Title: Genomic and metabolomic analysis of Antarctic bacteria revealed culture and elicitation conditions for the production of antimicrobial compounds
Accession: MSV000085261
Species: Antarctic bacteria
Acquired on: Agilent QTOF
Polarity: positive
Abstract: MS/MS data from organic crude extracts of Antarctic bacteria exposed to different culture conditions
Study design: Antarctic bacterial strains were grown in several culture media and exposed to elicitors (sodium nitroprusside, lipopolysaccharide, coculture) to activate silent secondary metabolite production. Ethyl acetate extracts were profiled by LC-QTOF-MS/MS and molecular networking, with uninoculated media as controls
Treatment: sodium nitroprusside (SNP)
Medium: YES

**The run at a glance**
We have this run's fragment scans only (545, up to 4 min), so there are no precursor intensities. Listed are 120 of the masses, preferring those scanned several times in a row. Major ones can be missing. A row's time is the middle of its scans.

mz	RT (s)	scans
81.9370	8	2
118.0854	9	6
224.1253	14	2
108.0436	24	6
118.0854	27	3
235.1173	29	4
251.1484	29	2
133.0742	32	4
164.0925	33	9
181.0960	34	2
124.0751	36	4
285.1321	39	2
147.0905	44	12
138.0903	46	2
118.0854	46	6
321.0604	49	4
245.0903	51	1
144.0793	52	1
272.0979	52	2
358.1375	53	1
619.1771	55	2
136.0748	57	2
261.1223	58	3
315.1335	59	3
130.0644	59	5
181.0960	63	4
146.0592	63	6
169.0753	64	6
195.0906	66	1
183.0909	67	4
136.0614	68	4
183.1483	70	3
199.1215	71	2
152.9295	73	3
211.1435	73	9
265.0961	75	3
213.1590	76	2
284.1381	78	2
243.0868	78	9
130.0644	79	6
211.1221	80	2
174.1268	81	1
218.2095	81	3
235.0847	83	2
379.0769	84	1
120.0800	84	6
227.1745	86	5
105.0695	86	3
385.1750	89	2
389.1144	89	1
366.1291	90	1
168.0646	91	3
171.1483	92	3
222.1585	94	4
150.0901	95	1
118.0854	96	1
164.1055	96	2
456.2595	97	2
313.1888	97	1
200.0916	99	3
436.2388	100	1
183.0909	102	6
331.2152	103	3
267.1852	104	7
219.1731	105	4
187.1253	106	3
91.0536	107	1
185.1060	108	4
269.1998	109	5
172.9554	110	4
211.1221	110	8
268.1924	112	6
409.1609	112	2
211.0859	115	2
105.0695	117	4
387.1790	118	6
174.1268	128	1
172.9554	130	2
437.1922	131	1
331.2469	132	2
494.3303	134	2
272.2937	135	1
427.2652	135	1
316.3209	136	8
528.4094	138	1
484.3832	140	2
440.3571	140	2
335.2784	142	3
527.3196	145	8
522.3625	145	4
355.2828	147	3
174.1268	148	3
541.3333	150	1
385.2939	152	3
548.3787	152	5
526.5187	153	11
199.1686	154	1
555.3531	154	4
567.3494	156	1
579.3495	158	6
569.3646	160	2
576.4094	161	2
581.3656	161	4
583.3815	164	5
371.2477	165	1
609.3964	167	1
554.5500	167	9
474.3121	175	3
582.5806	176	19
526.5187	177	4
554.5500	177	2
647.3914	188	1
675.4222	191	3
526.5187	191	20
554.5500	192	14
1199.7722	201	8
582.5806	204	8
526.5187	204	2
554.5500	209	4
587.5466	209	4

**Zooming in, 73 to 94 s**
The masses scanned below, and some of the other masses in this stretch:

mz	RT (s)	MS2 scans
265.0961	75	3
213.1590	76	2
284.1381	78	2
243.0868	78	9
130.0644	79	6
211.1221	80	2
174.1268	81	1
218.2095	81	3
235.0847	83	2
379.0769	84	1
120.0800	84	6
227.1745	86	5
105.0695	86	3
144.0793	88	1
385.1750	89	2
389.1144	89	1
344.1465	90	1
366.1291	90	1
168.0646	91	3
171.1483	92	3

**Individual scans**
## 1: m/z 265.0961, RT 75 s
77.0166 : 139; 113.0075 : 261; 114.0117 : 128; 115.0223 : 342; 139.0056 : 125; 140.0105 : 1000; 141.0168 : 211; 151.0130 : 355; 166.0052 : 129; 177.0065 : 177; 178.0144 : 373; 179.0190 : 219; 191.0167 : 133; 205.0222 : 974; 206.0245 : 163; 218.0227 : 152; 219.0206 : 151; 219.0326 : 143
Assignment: Ion formula C16H13N2O2+; adduct and structure open. A better scan would help confirm this. Some main peaks are unassigned, so the spectrum may be mixed.

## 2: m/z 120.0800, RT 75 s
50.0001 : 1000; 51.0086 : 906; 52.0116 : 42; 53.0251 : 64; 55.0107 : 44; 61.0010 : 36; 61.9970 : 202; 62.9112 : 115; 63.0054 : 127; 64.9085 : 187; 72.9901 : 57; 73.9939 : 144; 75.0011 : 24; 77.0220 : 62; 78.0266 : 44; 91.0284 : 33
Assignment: Ion formula C8H10N+; adduct and structure open. A better scan would help confirm this. Some main peaks are unassigned, so the spectrum may be mixed.

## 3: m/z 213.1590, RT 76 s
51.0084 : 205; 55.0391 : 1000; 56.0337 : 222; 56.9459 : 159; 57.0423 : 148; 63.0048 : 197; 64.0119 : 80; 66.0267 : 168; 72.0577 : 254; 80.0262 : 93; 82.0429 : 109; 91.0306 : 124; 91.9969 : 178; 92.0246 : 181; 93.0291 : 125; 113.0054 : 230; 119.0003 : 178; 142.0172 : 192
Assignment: Best ion formula, uncertain: C11H21N2O2+. A better scan would help confirm this. Some main peaks are unassigned, so the spectrum may be mixed.

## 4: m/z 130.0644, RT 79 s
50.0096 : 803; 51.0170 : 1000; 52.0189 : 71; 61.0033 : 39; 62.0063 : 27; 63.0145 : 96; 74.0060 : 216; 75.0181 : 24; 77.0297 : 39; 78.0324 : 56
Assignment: Best ion formula, uncertain: C9H8N+. Some main peaks are unassigned, so the spectrum may be mixed.

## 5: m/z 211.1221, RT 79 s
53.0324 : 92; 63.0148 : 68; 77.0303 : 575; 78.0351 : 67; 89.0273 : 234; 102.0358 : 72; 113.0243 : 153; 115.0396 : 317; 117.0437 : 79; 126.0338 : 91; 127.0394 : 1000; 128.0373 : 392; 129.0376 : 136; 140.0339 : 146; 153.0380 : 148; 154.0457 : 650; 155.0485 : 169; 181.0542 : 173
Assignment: Best ion formula, uncertain: C14H15N2+. A better scan would help confirm this. Some main peaks are unassigned, so the spectrum may be mixed.

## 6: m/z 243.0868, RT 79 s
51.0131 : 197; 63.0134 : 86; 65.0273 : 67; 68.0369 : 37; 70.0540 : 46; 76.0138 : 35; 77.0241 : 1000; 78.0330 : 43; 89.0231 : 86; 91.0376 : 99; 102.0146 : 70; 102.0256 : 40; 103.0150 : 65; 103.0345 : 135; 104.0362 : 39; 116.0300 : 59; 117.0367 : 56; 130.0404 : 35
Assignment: Best structure, with high confidence: lumichrome, Cc1cc2nc3[nH]c(=O)[nH]c(=O)c3nc2cc1C (C12H10N4O2, [M+H]+). Class: Pteridines and derivatives. A better scan would help confirm this.
Peak formulas, by exact mass: 78.0330: C5H4N+ (loss of C7H7N3O2)
Possible structures for C12H10N4O2 [M+H]+ (probability): lumichrome, Cc1cc2nc3[nH]c(=O)[nH]c(=O)c3nc2cc1C 91%; none of these 9%

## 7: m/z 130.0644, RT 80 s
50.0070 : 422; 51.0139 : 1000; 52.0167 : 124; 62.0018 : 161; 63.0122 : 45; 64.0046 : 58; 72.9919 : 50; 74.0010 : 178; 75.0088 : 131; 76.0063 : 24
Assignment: Ion formula C9H8N+; adduct and structure open. A better scan would help confirm this. Some main peaks are unassigned, so the spectrum may be mixed.

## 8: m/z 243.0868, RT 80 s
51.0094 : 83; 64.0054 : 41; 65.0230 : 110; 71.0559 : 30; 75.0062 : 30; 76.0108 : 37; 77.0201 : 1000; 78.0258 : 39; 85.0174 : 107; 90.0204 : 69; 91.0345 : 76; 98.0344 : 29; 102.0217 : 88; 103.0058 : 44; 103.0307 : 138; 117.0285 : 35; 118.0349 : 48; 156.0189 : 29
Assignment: Best structure, with high confidence: lumichrome, Cc1cc2nc3[nH]c(=O)[nH]c(=O)c3nc2cc1C (C12H10N4O2, [M+H]+). A better scan would help confirm this.
Possible structures for C12H10N4O2 [M+H]+ (probability): lumichrome, Cc1cc2nc3[nH]c(=O)[nH]c(=O)c3nc2cc1C 91%; none of these 9%

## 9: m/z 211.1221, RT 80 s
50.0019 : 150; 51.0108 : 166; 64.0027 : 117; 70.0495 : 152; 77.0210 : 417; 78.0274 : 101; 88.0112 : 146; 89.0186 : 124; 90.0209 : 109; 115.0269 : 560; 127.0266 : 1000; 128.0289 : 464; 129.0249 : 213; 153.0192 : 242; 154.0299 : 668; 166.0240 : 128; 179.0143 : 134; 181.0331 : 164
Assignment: Best ion formula, uncertain: C14H15N2+. A better scan would help confirm this. Some main peaks are unassigned, so the spectrum may be mixed.

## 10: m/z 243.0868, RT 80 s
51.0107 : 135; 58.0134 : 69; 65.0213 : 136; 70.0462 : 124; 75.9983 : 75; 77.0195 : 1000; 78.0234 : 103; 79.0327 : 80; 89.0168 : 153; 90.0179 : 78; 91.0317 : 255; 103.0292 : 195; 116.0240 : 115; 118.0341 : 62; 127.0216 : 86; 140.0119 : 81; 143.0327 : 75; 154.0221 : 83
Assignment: Ion formula C12H11N4O2+; adduct and structure open. A better scan would help confirm this. Some main peaks are unassigned, so the spectrum may be mixed.

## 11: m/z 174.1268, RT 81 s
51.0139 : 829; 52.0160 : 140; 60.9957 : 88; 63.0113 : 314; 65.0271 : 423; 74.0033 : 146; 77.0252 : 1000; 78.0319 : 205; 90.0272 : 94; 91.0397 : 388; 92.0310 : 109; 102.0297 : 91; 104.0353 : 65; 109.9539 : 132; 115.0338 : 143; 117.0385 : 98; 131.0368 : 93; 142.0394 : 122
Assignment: Best ion formula, uncertain: C12H16N+. Some main peaks are unassigned, so the spectrum may be mixed.

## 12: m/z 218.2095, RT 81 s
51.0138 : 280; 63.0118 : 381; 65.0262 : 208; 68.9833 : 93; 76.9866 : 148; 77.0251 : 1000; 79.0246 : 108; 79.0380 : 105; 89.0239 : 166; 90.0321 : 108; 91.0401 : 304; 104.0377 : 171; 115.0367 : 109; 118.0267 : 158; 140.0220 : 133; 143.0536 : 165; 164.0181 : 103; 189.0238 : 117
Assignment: Best ion formula, uncertain: C12H28NO2+. A better scan would help confirm this. Some main peaks are unassigned, so the spectrum may be mixed.

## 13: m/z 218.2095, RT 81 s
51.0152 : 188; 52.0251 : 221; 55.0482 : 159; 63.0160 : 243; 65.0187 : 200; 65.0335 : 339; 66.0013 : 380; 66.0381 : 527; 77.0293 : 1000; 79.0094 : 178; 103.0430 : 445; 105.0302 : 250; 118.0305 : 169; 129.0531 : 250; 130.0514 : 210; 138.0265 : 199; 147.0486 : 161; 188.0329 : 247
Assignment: Best ion formula, uncertain: C12H28NO2+. A better scan would help confirm this. Some main peaks are unassigned, so the spectrum may be mixed.

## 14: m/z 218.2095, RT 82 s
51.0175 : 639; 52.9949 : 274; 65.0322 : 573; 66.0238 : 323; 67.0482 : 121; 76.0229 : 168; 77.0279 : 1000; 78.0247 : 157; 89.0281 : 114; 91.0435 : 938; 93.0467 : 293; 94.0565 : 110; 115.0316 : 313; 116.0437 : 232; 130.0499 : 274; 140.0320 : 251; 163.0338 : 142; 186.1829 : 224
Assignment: Best ion formula, uncertain: C12H28NO2+. A better scan would help confirm this. Some main peaks are unassigned, so the spectrum may be mixed.

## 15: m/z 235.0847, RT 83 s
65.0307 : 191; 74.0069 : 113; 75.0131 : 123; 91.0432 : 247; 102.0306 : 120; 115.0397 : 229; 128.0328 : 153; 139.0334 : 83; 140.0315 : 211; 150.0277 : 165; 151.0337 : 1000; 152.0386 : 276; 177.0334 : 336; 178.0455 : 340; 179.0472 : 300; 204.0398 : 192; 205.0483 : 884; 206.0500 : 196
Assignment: Ion formula C15H11N2O+; adduct and structure open. A better scan would help confirm this. Some main peaks are unassigned, so the spectrum may be mixed.

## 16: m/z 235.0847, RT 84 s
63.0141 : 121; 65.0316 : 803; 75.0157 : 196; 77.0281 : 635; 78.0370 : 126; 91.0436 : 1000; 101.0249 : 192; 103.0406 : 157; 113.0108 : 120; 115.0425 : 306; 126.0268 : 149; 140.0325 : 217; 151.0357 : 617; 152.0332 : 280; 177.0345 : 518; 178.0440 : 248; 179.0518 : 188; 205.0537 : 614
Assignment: Best ion formula, uncertain: C15H11N2O+. A better scan would help confirm this. Some main peaks are unassigned, so the spectrum may be mixed.

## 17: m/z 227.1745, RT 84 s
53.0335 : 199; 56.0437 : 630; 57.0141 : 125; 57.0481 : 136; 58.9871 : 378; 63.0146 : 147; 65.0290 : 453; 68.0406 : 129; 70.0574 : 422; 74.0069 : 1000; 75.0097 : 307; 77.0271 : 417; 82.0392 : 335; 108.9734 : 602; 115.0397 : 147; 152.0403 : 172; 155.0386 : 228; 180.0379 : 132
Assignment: Best ion formula, uncertain: C12H23N2O2+. A better scan would help confirm this. Some main peaks are unassigned, so the spectrum may be mixed.

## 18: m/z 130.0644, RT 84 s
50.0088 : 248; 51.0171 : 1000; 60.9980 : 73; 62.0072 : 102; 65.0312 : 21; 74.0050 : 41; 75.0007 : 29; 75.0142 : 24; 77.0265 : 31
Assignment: Best ion formula, uncertain: C9H8N+. Some main peaks are unassigned, so the spectrum may be mixed.

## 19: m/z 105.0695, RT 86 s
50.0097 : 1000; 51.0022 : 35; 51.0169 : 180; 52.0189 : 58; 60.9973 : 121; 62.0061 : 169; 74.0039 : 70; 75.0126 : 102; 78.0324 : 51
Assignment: Ion formula C8H9+; adduct and structure open. Some main peaks are unassigned, so the spectrum may be mixed.

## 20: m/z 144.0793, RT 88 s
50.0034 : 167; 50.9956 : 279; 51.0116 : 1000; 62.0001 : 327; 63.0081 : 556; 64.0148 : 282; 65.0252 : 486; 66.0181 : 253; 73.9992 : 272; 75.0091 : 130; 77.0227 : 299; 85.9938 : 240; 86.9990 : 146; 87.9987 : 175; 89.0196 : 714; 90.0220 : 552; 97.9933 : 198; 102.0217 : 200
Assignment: Ion formula C10H10N+; adduct and structure open. A better scan would help confirm this. Some main peaks are unassigned, so the spectrum may be mixed.

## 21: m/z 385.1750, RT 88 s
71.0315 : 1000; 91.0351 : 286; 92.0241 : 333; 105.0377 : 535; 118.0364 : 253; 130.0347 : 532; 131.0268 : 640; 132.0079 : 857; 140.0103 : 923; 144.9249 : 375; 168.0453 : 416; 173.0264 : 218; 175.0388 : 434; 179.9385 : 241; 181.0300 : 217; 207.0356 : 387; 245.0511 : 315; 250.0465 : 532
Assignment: Ion formula C21H25N2O5+; adduct and structure open. Another ion of the same compound would help confirm this. Some main peaks are unassigned, so the spectrum may be mixed.

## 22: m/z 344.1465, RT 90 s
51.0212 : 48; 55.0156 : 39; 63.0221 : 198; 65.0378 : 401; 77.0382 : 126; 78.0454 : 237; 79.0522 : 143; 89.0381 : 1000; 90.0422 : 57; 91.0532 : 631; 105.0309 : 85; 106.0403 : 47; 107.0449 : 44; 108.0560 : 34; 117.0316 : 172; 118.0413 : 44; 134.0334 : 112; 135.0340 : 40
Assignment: Ion formula C19H22NO5+; adduct and structure open. Class: Cinnamic acids and derivatives.
Peak formulas, by exact mass: 51.0212: C4H3+; 63.0221: C5H3+; 65.0378: C5H5+; 77.0382: C6H5+; 89.0381: C7H5+; 91.0532: C7H7+; 117.0316: C8H5O+

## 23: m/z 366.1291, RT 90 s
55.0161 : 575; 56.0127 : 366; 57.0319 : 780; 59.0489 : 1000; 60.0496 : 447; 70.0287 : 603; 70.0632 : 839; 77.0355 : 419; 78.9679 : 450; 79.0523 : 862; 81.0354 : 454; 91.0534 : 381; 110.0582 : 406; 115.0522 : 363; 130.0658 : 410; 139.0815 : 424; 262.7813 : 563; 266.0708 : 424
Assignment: Likely n-feruloyl-3-methoxytyramine, COc1cc(C=CC(=O)NCCc2ccc(O)c(OC)c2)ccc1O or a close isomer (C19H21NO5, [M+Na]+). Class: Cinnamic acids and derivatives. Another ion of the same compound would help confirm this.
Peak formulas, by exact mass: 56.0127: C2H2NO+; 57.0319: C3H5O+; 59.0489: C3H7O+; 70.0287: C3H4NO+; 91.0534: C7H7+; 130.0658: C9H8N+

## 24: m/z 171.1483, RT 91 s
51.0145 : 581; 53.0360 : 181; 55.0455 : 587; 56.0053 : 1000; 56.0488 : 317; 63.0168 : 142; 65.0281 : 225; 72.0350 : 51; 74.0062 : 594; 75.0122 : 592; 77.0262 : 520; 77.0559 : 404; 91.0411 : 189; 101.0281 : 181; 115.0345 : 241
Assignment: Best ion formula, uncertain: C9H19N2O+. A better scan would help confirm this. Some main peaks are unassigned, so the spectrum may be mixed.

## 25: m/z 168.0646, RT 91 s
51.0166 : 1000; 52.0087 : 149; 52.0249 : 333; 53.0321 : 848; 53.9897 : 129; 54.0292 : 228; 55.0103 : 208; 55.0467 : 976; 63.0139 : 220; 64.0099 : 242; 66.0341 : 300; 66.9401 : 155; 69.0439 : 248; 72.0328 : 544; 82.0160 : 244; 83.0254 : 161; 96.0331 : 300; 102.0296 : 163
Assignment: Best ion formula, uncertain: C8H10NO3+. Some main peaks are unassigned, so the spectrum may be mixed.

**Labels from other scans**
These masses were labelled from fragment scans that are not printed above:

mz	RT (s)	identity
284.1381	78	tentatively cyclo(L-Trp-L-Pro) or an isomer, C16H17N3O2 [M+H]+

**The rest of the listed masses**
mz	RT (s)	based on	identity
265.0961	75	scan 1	probably C16H13N2O2+ (the spectrum may be mixed)
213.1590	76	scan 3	tentatively C11H21N2O2+ (the spectrum may be mixed)
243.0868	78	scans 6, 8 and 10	likely lumichrome, C12H10N4O2 [M+H]+
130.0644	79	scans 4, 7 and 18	tentatively C9H8N+ (the spectrum may be mixed)
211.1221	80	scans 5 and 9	tentatively C14H15N2+ (the spectrum may be mixed)
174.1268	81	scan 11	tentatively C12H16N+ (the spectrum may be mixed)
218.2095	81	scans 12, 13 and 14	tentatively C12H28NO2+ (the spectrum may be mixed)
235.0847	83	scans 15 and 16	probably C15H11N2O+ (the spectrum may be mixed)
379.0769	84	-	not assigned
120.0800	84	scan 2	probably C8H10N+ (the spectrum may be mixed)
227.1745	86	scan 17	tentatively C12H23N2O2+ (the spectrum may be mixed)
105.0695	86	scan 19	probably C8H9+ (the spectrum may be mixed)
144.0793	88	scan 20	probably C10H10N+ (the spectrum may be mixed)
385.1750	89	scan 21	probably C21H25N2O5+ (the spectrum may be mixed)
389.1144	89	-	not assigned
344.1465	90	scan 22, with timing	probably [M+H]+ of the molecule that gives 366.1291 (likely n-feruloyl-3-methoxytyramine or an isomer)
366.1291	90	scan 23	likely n-feruloyl-3-methoxytyramine or an isomer, C19H21NO5 [M+Na]+
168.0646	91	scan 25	tentatively C8H10NO3+ (the spectrum may be mixed)
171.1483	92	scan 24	tentatively C9H19N2O+ (the spectrum may be mixed)

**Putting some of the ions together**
- At 90 s, 2 masses probably come from one molecule, likely n-feruloyl-3-methoxytyramine or an isomer (C19H21NO5): 366.1291 [M+Na]+ and 344.1465 [M+H]+.